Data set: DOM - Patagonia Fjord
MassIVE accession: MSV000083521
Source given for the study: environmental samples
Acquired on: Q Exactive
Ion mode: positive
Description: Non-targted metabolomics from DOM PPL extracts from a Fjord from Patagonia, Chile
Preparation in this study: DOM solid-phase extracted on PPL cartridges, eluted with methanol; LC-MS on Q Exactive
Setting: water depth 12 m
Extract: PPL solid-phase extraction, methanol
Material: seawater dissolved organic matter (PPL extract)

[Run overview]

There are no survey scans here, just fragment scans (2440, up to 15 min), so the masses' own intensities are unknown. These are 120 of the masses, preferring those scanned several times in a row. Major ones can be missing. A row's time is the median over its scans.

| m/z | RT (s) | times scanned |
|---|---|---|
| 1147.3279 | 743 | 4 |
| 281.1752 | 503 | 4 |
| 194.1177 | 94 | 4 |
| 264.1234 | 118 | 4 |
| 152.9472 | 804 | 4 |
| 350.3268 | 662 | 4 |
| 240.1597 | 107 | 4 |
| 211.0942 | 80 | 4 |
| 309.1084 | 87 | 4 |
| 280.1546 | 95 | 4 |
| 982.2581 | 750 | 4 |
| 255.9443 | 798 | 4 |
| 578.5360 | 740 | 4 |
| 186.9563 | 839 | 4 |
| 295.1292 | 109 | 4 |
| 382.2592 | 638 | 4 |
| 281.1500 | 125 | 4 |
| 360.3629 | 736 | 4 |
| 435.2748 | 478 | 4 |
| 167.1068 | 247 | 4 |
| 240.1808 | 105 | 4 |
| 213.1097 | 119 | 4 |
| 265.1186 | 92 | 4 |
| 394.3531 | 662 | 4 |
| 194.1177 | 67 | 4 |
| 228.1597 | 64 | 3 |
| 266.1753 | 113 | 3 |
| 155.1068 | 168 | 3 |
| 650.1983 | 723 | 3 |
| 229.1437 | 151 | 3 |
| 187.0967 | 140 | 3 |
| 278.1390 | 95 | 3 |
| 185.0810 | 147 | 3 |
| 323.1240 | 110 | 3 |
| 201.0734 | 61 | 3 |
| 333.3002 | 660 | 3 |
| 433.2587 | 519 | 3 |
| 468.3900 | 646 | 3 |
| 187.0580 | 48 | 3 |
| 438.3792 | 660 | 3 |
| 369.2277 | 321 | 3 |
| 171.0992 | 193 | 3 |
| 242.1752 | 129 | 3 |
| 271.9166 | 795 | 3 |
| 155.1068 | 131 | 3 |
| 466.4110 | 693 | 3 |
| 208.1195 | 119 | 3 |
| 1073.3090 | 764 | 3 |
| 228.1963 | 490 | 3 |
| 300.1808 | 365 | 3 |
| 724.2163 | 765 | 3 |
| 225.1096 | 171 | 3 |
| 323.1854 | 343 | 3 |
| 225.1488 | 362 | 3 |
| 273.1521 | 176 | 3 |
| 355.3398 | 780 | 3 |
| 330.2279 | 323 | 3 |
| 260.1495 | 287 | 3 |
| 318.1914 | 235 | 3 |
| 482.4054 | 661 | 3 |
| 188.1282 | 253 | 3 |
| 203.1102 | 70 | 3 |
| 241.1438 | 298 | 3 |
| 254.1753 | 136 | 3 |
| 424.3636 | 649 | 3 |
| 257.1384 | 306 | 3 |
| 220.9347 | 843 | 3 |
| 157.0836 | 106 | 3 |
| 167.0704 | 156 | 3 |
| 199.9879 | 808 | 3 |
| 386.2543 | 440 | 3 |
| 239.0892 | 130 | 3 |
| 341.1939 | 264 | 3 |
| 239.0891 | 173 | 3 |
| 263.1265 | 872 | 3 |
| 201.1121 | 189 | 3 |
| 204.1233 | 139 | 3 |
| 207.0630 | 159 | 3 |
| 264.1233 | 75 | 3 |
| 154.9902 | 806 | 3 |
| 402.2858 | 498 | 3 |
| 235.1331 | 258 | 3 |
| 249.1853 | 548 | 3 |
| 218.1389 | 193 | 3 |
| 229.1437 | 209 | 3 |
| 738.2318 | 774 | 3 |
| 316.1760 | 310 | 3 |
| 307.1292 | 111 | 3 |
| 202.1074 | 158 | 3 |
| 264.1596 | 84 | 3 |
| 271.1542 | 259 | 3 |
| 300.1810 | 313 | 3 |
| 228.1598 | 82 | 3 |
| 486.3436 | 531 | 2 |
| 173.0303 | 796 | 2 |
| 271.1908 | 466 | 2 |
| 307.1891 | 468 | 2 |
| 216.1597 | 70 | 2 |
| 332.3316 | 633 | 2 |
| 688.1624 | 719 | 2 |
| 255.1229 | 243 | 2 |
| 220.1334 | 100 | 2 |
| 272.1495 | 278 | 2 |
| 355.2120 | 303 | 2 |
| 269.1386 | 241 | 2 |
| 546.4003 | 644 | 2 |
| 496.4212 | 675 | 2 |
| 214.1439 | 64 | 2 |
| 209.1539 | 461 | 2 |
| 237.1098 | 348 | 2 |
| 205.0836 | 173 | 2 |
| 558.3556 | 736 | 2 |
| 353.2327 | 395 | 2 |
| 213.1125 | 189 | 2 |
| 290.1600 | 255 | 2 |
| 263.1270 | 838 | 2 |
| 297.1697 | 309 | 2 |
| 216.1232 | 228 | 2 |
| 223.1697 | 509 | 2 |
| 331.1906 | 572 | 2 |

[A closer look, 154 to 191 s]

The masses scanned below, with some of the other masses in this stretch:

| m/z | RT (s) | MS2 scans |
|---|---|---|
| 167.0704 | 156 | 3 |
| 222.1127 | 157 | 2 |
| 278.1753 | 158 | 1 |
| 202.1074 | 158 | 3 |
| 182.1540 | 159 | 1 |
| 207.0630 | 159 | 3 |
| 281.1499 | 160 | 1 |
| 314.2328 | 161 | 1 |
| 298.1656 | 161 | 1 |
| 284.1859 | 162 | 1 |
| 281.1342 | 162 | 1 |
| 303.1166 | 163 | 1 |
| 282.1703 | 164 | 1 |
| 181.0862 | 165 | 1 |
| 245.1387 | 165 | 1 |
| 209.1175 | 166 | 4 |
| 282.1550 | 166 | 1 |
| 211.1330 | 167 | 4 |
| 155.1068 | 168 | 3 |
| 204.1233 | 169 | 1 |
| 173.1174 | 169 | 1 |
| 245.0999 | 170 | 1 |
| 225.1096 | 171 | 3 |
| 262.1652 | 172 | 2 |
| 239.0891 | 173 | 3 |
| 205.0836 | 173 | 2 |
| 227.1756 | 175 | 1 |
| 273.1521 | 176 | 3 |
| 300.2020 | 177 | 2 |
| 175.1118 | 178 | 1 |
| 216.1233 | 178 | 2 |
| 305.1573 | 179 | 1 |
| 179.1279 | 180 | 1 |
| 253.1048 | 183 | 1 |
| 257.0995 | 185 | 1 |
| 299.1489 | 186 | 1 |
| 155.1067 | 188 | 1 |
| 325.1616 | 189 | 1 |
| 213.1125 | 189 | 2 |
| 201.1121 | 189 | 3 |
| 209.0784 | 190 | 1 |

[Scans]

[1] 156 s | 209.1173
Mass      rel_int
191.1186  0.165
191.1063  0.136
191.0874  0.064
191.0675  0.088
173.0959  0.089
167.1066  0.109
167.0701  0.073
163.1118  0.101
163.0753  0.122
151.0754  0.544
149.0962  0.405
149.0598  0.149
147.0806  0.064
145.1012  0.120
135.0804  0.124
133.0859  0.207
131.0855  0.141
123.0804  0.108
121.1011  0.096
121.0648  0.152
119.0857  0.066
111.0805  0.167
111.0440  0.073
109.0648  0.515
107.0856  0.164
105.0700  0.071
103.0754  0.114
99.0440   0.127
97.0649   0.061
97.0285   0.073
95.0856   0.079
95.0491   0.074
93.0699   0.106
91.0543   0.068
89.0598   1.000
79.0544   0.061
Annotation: The ion is C12H17O3+. (p = 1.00).
Peak assignments:
- 79.0544 = C6H7+
- 91.0543 = C7H7+
- 93.0699 = C7H9+
- 95.0491 = C6H7O+
- 95.0856 = C7H11+
- 97.0285 = C5H5O2+
- 97.0649 = C6H9O+
- 99.0440 = C5H7O2+
- 103.0754 = C5H11O2+
- 105.0700 = C8H9+
- 107.0856 = C8H11+
- 109.0648 = C7H9O+
- 111.0440 = C6H7O2+ loss of C6H10O
- 111.0805 = C7H11O+ loss of C5H6O2
- 119.0857 = C9H11+ loss of C3H6O3
- 121.0648 = C8H9O+ loss of C4H8O2
- 131.0855 = C10H11+ loss of C2H6O3
- 147.0806 = C10H11O+ loss of C2H6O2
- 149.0598 = C9H9O2+ loss of C3H8O
- 151.0754 = C9H11O2+ loss of C3H6O
- 163.0753 = C10H11O2+ loss of C2H6O
- 163.1118 = C11H15O+ loss of CH2O2
- 167.0701 = C9H11O3+ loss of C3H6
- 167.1066 = C10H15O2+ loss of C2H2O
- 173.0959 = C12H13O+ loss of 2 H2O
- 191.1063 = C12H15O2+ loss of H2O

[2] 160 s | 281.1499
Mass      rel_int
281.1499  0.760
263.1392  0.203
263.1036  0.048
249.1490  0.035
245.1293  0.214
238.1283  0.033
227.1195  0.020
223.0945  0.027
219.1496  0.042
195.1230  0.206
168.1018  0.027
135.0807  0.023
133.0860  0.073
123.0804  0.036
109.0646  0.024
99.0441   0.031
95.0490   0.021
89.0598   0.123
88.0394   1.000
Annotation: Ion formula probably C14H21N2O4+. (p = 0.82).
Peak assignments:
- 88.0394 = C3H6NO2+
- 219.1496 = C13H19N2O+ loss of CH2O3
- 245.1293 = C14H17N2O2+ loss of 2 H2O
- 263.1392 = C14H19N2O3+ loss of H2O
- 281.1499 = C14H21N2O4+ (precursor)

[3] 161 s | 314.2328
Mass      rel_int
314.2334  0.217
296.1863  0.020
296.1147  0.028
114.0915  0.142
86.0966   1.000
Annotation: The ion is C17H32NO4+. (p = 0.99).
Peak assignments:
- 86.0966 = C5H12N+
- 114.0915 = C6H12NO+
- 314.2334 = C17H32NO4+ (precursor)

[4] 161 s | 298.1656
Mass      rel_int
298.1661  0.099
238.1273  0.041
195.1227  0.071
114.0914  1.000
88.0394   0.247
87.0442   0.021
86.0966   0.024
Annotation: Ion formula probably C15H24NO5+. (p = 0.51).
Peak assignments:
- 88.0394 = C3H6NO2+
- 114.0914 = C6H12NO+
- 195.1227 = C8H19O5+
- 298.1661 = C15H24NO5+ (precursor)

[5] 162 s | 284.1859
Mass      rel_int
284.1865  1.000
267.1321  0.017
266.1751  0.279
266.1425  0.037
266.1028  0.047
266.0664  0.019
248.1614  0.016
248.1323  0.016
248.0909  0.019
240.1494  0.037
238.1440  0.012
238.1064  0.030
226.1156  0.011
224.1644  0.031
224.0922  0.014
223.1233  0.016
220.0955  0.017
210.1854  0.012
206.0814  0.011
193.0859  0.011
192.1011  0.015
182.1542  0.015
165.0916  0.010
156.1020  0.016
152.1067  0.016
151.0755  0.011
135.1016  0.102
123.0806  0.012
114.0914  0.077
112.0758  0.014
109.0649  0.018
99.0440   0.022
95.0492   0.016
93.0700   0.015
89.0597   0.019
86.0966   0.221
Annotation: The ion is C15H26NO4+. This ion alone may not settle the call. (p = 0.94).
Peak assignments:
- 86.0966 = C5H12N+
- 93.0700 = C7H9+
- 95.0492 = C6H7O+
- 99.0440 = C5H7O2+
- 109.0649 = C7H9O+
- 112.0758 = C6H10NO+
- 114.0914 = C6H12NO+
- 135.1016 = C6H15O3+
- 152.1067 = C9H14NO+
- 156.1020 = C8H14NO2+
- 182.1542 = C11H20NO+
- 210.1854 = C13H24NO+ loss of C2H2O3
- 224.1644 = C13H22NO2+ loss of C2H4O2
- 238.1440 = C13H20NO3+ loss of C2H6O
- 266.1751 = C15H24NO3+ loss of H2O
- 284.1865 = C15H26NO4+ (precursor)

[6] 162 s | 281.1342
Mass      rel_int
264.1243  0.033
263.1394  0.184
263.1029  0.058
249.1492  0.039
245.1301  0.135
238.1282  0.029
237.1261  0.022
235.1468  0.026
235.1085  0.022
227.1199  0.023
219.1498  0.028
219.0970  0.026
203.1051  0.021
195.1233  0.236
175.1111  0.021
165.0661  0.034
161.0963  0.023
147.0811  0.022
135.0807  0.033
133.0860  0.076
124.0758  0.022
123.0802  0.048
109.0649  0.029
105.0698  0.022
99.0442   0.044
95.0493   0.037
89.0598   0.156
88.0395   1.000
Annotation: Likely formula C10H20N2O7 ([M+H]+, ion C10H21N2O7+). (p = 0.91).
Peak assignments:
- 88.0395 = C3H6NO2+
- 89.0598 = C4H9O2+
- 99.0442 = C5H7O2+
- 195.1233 = C8H19O5+ loss of C2H2N2O2
Chance of each structure for C10H20N2O7 [M+H]+:
- 2-[2-[2-(2-carbamoyloxyethoxy)ethoxy]ethoxy]ethyl carbamate, NC(=O)OCCOCCOCCOCCOC(N)=O, p=0.35
- NC(=O)NC(=O)OCCOCCOCCOCCO (in silico), p=0.12
- other, p=0.53

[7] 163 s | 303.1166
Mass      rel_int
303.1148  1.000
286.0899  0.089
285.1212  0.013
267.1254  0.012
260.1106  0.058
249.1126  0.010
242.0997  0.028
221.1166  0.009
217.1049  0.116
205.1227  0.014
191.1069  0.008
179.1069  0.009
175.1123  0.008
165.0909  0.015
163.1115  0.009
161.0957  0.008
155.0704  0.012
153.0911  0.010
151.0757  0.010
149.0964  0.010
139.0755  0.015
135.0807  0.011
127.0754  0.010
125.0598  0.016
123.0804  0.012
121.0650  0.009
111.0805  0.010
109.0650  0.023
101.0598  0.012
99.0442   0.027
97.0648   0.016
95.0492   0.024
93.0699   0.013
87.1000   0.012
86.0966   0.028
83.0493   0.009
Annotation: The ion is C10H20N2NaO7+. This ion alone may not settle the call. (p = 0.95).
Peak assignments:
- 83.0493 = C5H7O+
- 86.0966 = C5H12N+
- 93.0699 = C7H9+
- 95.0492 = C6H7O+
- 97.0648 = C6H9O+
- 99.0442 = C5H7O2+
- 101.0598 = C5H9O2+
- 109.0650 = C7H9O+
- 111.0805 = C7H11O+
- 121.0650 = C8H9O+
- 125.0598 = C7H9O2+
- 127.0754 = C7H11O2+
- 139.0755 = C8H11O2+
- 151.0757 = C9H11O2+
- 153.0911 = C9H13O2+
- 155.0704 = C8H11O3+
- 165.0909 = C10H13O2+
- 217.1049 = C8H18NaO5+ loss of C2H2N2O2
- 242.0997 = C9H17NNaO5+ loss of CH3NO2
- 260.1106 = C9H19NNaO6+ loss of HNCO
- 286.0899 = C10H17NNaO7+ loss of NH3
- 303.1148 = C10H20N2NaO7+ (precursor)

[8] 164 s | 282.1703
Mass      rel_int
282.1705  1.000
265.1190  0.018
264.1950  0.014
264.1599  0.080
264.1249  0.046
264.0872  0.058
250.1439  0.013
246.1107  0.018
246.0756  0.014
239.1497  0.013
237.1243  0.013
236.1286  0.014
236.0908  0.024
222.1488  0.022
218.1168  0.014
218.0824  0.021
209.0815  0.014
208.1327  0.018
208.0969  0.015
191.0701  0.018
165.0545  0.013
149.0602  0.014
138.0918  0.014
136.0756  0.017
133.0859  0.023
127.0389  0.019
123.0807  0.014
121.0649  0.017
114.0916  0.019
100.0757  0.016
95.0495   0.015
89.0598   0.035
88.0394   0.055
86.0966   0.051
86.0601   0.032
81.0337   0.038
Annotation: The ion is C15H24NO4+. (p = 1.00).
Peak assignments:
- 81.0337 = C5H5O+
- 86.0601 = C4H8NO+
- 86.0966 = C5H12N+
- 88.0394 = C3H6NO2+
- 95.0495 = C6H7O+
- 100.0757 = C5H10NO+
- 114.0916 = C6H12NO+
- 121.0649 = C8H9O+
- 127.0389 = C6H7O3+
- 136.0756 = C8H10NO+
- 138.0918 = C8H12NO+
- 149.0602 = C9H9O2+
- 165.0545 = C9H9O3+
- 208.0969 = C11H14NO3+ loss of C4H10O
- 208.1327 = C12H18NO2+ loss of C3H6O2
- 209.0815 = C11H13O4+ loss of C4H11N
- 218.1168 = C13H16NO2+
- 222.1488 = C13H20NO2+ loss of C2H4O2
- 236.1286 = C13H18NO3+ loss of C2H6O
- 250.1439 = C14H20NO3+ loss of CH4O
- 264.1599 = C15H22NO3+ loss of H2O
- 282.1705 = C15H24NO4+ (precursor)

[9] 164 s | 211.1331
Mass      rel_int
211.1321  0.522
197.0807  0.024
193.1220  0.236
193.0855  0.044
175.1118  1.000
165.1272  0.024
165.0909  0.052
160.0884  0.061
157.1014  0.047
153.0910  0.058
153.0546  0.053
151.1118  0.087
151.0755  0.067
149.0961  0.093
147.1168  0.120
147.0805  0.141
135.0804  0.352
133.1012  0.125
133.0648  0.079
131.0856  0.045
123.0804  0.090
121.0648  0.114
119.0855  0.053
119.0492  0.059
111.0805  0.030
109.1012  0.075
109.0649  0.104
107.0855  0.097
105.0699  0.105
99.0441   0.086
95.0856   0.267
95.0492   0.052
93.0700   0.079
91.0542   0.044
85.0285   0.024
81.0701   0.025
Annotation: The ion is C12H19O3+. (p = 1.00).
Peak assignments:
- 91.0542 = C7H7+
- 93.0700 = C7H9+
- 95.0492 = C6H7O+
- 95.0856 = C7H11+
- 99.0441 = C5H7O2+
- 105.0699 = C8H9+
- 107.0855 = C8H11+
- 109.0649 = C7H9O+
- 109.1012 = C8H13+
- 119.0855 = C9H11+ loss of C3H8O3
- 121.0648 = C8H9O+ loss of C4H10O2
- 131.0856 = C10H11+
- 133.0648 = C9H9O+
- 147.0805 = C10H11O+
- 147.1168 = C11H15+ loss of CH2O2 + H2O
- 151.0755 = C9H11O2+ loss of C3H8O
- 151.1118 = C10H15O+ loss of C2H4O2
- 153.0546 = C8H9O3+ loss of C4H10
- 153.0910 = C9H13O2+ loss of C3H6O
- 157.1014 = C12H13+ loss of 3 H2O
- 165.0909 = C10H13O2+ loss of C2H6O
- 175.1118 = C12H15O+ loss of 2 H2O
- 193.1220 = C12H17O2+ loss of H2O
- 211.1321 = C12H19O3+ (precursor)

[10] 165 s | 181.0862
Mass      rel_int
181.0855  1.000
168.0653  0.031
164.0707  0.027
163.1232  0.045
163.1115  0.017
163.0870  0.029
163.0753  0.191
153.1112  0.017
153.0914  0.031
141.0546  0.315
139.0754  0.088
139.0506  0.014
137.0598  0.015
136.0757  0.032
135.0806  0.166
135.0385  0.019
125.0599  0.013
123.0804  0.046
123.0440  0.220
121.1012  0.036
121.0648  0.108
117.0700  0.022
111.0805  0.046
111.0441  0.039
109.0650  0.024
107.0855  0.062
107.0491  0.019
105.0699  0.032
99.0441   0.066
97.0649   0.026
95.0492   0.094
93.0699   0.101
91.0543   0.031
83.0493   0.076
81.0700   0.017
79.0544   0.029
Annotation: The ion is C10H13O3+. (p = 1.00).
Peak assignments:
- 79.0544 = C6H7+
- 81.0700 = C6H9+
- 83.0493 = C5H7O+ loss of C5H6O2
- 91.0543 = C7H7+ loss of C3H6O3
- 93.0699 = C7H9+ loss of C3H4O3
- 95.0492 = C6H7O+ loss of C4H6O2
- 97.0649 = C6H9O+ loss of C4H4O2
- 99.0441 = C5H7O2+ loss of C5H6O
- 105.0699 = C8H9+ loss of C2H4O3
- 107.0491 = C7H7O+ loss of C3H6O2
- 107.0855 = C8H11+ loss of C2H2O3
- 109.0650 = C7H9O+ loss of C3H4O2
- 111.0441 = C6H7O2+ loss of C4H6O
- 111.0805 = C7H11O+ loss of C3H2O2
- 117.0700 = C9H9+ loss of CH2O2 + H2O
- 121.0648 = C8H9O+ loss of C2H4O2
- 123.0440 = C7H7O2+ loss of C3H6O
- 125.0599 = C7H9O2+ loss of C3H4O
- 137.0598 = C8H9O2+ loss of C2H4O
- 139.0754 = C8H11O2+ loss of C2H2O
- 141.0546 = C7H9O3+ loss of C3H4
- 153.0914 = C9H13O2+ loss of CO
- 163.0753 = C10H11O2+ loss of H2O
- 181.0855 = C10H13O3+ (precursor)

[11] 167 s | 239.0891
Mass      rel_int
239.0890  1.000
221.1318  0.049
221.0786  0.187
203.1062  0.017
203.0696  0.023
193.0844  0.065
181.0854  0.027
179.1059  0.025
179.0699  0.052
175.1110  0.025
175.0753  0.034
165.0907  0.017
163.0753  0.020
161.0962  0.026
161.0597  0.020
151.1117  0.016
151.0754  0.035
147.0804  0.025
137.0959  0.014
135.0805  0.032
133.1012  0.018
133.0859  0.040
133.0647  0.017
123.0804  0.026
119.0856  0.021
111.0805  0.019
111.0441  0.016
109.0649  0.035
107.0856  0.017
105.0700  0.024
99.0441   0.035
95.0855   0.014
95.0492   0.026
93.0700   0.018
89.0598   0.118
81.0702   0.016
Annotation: Likely formula C10H16O5 ([M+Na]+, ion C10H16NaO5+). (p = 0.91).
Peak assignments:
- 81.0702 = C6H9+
- 89.0598 = C4H9O2+
- 93.0700 = C7H9+
- 95.0492 = C6H7O+
- 95.0855 = C7H11+
- 99.0441 = C5H7O2+
- 105.0700 = C8H9+
- 107.0856 = C8H11+
- 109.0649 = C7H9O+
- 111.0441 = C6H7O2+
- 111.0805 = C7H11O+
- 119.0856 = C9H11+
- 133.0647 = C9H9O+
- 137.0959 = C9H13O+
- 147.0804 = C10H11O+
- 151.0754 = C9H11O2+
- 161.0597 = C10H9O2+
- 163.0753 = C10H11O2+
- 165.0907 = C10H13O2+
- 179.0699 = C10H11O3+
- 181.0854 = C10H13O3+
- 193.0844 = C9H14NaO3+ loss of CH2O2
- 221.0786 = C10H14NaO4+ loss of H2O
- 239.0890 = C10H16NaO5+ (precursor)

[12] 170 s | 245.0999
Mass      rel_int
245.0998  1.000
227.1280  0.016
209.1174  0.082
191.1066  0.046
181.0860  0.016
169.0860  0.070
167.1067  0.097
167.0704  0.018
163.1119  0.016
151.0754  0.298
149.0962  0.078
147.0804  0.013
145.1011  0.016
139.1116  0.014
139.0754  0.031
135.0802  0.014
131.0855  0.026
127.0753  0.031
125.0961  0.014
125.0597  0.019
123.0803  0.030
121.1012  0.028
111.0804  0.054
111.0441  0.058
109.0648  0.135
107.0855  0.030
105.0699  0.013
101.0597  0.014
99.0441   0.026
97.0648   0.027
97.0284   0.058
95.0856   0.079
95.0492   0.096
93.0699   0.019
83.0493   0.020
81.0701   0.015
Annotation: Likely formula C9H18O6 ([M+Na]+, ion C9H18NaO6+). This ion alone may not settle the call. (p = 0.84).
Peak assignments:
- 81.0701 = C6H9+
- 83.0493 = C5H7O+
- 93.0699 = C7H9+
- 95.0492 = C6H7O+
- 95.0856 = C7H11+
- 97.0284 = C5H5O2+
- 97.0648 = C6H9O+
- 99.0441 = C5H7O2+
- 101.0597 = C5H9O2+
- 105.0699 = C8H9+
- 107.0855 = C8H11+
- 109.0648 = C7H9O+
- 111.0441 = C6H7O2+
- 111.0804 = C7H11O+
- 125.0597 = C7H9O2+
- 125.0961 = C8H13O+
- 127.0753 = C7H11O2+
- 139.0754 = C8H11O2+
- 151.0754 = C9H11O2+
- 167.0704 = C9H11O3+
- 169.0860 = C9H13O3+
- 245.0998 = C9H18NaO6+ (precursor)

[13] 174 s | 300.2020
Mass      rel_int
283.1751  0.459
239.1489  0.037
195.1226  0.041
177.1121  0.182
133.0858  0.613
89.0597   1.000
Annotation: Hexaethylene glycol, OCCOCCOCCOCCOCCOCCO; C12H26O7, [M+NH4]+. No standard was run. (p = 0.95).
Peak assignments:
- 89.0597 = C4H9O2+ (piece *CCOCCO)
- 195.1226 = C8H19O5+ (piece *OCCOCCOCCOCCO)
- 283.1751 = C12H27O7+ loss of NH3
Chance of each structure for C12H26O7 [M+NH4]+:
- Hexaethylene glycol, OCCOCCOCCOCCOCCOCCO, p=0.95
- other, p=0.05

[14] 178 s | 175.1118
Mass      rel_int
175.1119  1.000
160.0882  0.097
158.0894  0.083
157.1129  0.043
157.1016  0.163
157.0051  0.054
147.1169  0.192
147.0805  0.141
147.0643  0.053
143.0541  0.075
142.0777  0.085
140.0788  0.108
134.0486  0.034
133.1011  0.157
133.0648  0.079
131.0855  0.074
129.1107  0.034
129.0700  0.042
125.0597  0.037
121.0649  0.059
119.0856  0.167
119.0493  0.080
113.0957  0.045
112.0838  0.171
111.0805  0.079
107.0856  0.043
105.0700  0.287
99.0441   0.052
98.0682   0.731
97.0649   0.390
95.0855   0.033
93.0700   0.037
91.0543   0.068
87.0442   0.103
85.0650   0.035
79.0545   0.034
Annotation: The ion is C12H15O+. (p = 1.00).
Peak assignments:
- 79.0545 = C6H7+ loss of C6H8O
- 85.0650 = C5H9O+ loss of C7H6
- 91.0543 = C7H7+ loss of C5H8O
- 93.0700 = C7H9+ loss of C5H6O
- 95.0855 = C7H11+ loss of C5H4O
- 97.0649 = C6H9O+ loss of C6H6
- 105.0700 = C8H9+ loss of C4H6O
- 107.0856 = C8H11+ loss of C4H4O
- 111.0805 = C7H11O+ loss of C5H4
- 119.0493 = C8H7O+ loss of C4H8
- 119.0856 = C9H11+ loss of C3H4O
- 121.0649 = C8H9O+ loss of C4H6
- 129.0700 = C10H9+ loss of C2H6O
- 131.0855 = C10H11+ loss of C2H4O
- 133.0648 = C9H9O+ loss of C3H6
- 142.0777 = C11H10+•
- 147.0805 = C10H11O+ loss of C2H4
- 147.1169 = C11H15+ loss of CO
- 157.1016 = C12H13+ loss of H2O
- 160.0882 = C11H12O+•
- 175.1119 = C12H15O+ (precursor)

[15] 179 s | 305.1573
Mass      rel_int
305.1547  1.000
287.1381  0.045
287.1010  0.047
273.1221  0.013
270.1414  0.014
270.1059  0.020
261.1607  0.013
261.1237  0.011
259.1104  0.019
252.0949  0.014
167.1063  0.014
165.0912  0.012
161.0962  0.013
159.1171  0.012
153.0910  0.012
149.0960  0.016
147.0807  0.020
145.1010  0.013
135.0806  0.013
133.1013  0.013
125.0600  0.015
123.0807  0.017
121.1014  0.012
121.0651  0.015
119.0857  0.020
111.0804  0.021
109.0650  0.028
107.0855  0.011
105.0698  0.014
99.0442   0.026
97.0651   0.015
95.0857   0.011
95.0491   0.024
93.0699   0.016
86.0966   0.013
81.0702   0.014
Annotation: Appears at about the same time as scan 13, and the two masses fit one molecule, C12H26O7, as [M+NH4]+ there and [M+Na]+ here. From this scan alone: Small ions: 165.0912 C10H13O2+, 159.1171 C12H15+, 125.0600 C7H9O2+, 121.0651 C8H9O+, 119.0857 C9H11+, 111.0804 C7H11O+, 109.0650 C7H9O+, 107.0855 C8H11+, 105.0698 C8H9+, 99.0442 C5H7O2+, 97.0651 C6H9O+, 95.0857 C7H11+, 95.0491 C6H7O+, 93.0699 C7H9+, 86.0966 C5H12N+, 81.0702 C6H9+. Commonly read as 86.0966 (leucine or isoleucine immonium), though other structures fit. Formula: undetermined. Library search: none.

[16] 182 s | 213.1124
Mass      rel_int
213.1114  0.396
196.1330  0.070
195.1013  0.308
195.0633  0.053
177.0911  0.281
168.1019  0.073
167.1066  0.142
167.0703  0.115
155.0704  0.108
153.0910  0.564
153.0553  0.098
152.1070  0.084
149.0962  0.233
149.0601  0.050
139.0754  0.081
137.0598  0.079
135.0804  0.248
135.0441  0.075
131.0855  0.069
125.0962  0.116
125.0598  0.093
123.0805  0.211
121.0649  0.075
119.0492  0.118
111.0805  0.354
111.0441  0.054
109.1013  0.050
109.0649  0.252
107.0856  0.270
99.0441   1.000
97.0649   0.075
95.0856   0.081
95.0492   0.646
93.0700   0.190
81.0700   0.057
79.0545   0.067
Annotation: The ion is C11H17O4+. This scan alone may not settle the call. (p = 0.98).
Peak assignments:
- 79.0545 = C6H7+
- 81.0700 = C6H9+
- 93.0700 = C7H9+
- 95.0492 = C6H7O+
- 95.0856 = C7H11+
- 97.0649 = C6H9O+
- 99.0441 = C5H7O2+
- 107.0856 = C8H11+
- 109.0649 = C7H9O+
- 109.1013 = C8H13+
- 111.0441 = C6H7O2+
- 111.0805 = C7H11O+
- 119.0492 = C8H7O+
- 121.0649 = C8H9O+ loss of C3H8O3
- 125.0598 = C7H9O2+ loss of C4H8O2
- 125.0962 = C8H13O+ loss of C3H4O3
- 131.0855 = C10H11+
- 135.0441 = C8H7O2+
- 137.0598 = C8H9O2+ loss of C3H8O2
- 139.0754 = C8H11O2+ loss of C3H6O2
- 149.0601 = C9H9O2+
- 153.0553 = C8H9O3+ loss of C3H8O
- 153.0910 = C9H13O2+ loss of C2H4O2
- 155.0704 = C8H11O3+ loss of C3H6O
- 167.0703 = C9H11O3+ loss of C2H6O
- 167.1066 = C10H15O2+ loss of CH2O2
- 177.0911 = C11H13O2+ loss of 2 H2O
- 195.1013 = C11H15O3+ loss of H2O
- 213.1114 = C11H17O4+ (precursor)

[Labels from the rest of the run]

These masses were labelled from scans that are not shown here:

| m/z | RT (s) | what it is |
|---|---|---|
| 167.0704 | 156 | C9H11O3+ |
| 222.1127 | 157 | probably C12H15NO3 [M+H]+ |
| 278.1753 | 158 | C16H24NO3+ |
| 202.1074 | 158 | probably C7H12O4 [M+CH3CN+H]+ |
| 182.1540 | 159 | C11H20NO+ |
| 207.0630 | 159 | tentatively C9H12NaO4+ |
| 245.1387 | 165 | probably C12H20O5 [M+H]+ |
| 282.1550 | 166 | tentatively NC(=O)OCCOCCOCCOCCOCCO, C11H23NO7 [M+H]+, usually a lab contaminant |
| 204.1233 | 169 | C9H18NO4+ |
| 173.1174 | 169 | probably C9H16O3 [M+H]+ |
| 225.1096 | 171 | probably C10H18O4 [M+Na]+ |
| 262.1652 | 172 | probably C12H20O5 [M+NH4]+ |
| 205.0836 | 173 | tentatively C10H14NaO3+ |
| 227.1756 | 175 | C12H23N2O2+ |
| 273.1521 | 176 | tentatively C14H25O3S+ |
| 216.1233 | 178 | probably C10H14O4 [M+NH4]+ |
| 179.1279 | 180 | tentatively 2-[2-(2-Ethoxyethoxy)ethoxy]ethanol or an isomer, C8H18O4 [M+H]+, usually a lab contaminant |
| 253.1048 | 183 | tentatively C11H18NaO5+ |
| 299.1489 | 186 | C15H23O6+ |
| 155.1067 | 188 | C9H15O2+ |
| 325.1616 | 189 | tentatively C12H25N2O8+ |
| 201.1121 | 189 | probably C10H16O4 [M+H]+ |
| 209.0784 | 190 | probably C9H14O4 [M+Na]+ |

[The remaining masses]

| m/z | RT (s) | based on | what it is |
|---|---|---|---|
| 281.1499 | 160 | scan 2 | tentatively C14H21N2O4+ |
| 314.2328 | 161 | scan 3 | C17H32NO4+ |
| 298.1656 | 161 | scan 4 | tentatively C15H24NO5+ |
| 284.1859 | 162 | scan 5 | probably C15H26NO4+ |
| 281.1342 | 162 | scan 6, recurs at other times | probably C10H20N2O7 [M+H]+ (perhaps background, or a peak's tail) |
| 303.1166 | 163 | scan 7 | probably C10H20N2NaO7+ |
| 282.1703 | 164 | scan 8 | C15H24NO4+ |
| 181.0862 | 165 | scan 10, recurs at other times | C10H13O3+ (perhaps background, or a peak's tail) |
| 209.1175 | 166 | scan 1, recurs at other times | C12H17O3+ (perhaps background, or a peak's tail) |
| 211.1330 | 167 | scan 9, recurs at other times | C12H19O3+ (perhaps background, or a peak's tail) |
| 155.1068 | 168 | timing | probably [M+H-H2O]+ of the molecule that gives 173.1174 (C9H16O3) |
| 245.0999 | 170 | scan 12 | probably C9H18O6 [M+Na]+ |
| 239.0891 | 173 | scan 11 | probably C10H16O5 [M+Na]+ |
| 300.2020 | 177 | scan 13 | Hexaethylene glycol, C12H26O7 [M+NH4]+, usually a lab contaminant |
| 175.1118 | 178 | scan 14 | C12H15O+ |
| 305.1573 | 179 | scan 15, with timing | probably [M+Na]+ of the molecule that gives 300.2020 (Hexaethylene glycol), usually a lab contaminant |
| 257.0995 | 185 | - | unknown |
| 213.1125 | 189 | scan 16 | probably C11H17O4+ |

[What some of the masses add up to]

- At 169 s, 2 masses probably come from one molecule, C9H16O3: 173.1174 [M+H]+ and 155.1068 [M+H-H2O]+.
- At 177 s, 2 masses probably come from one molecule, Hexaethylene glycol (C12H26O7), usually a lab contaminant: 300.2020 [M+NH4]+ and 305.1573 [M+Na]+.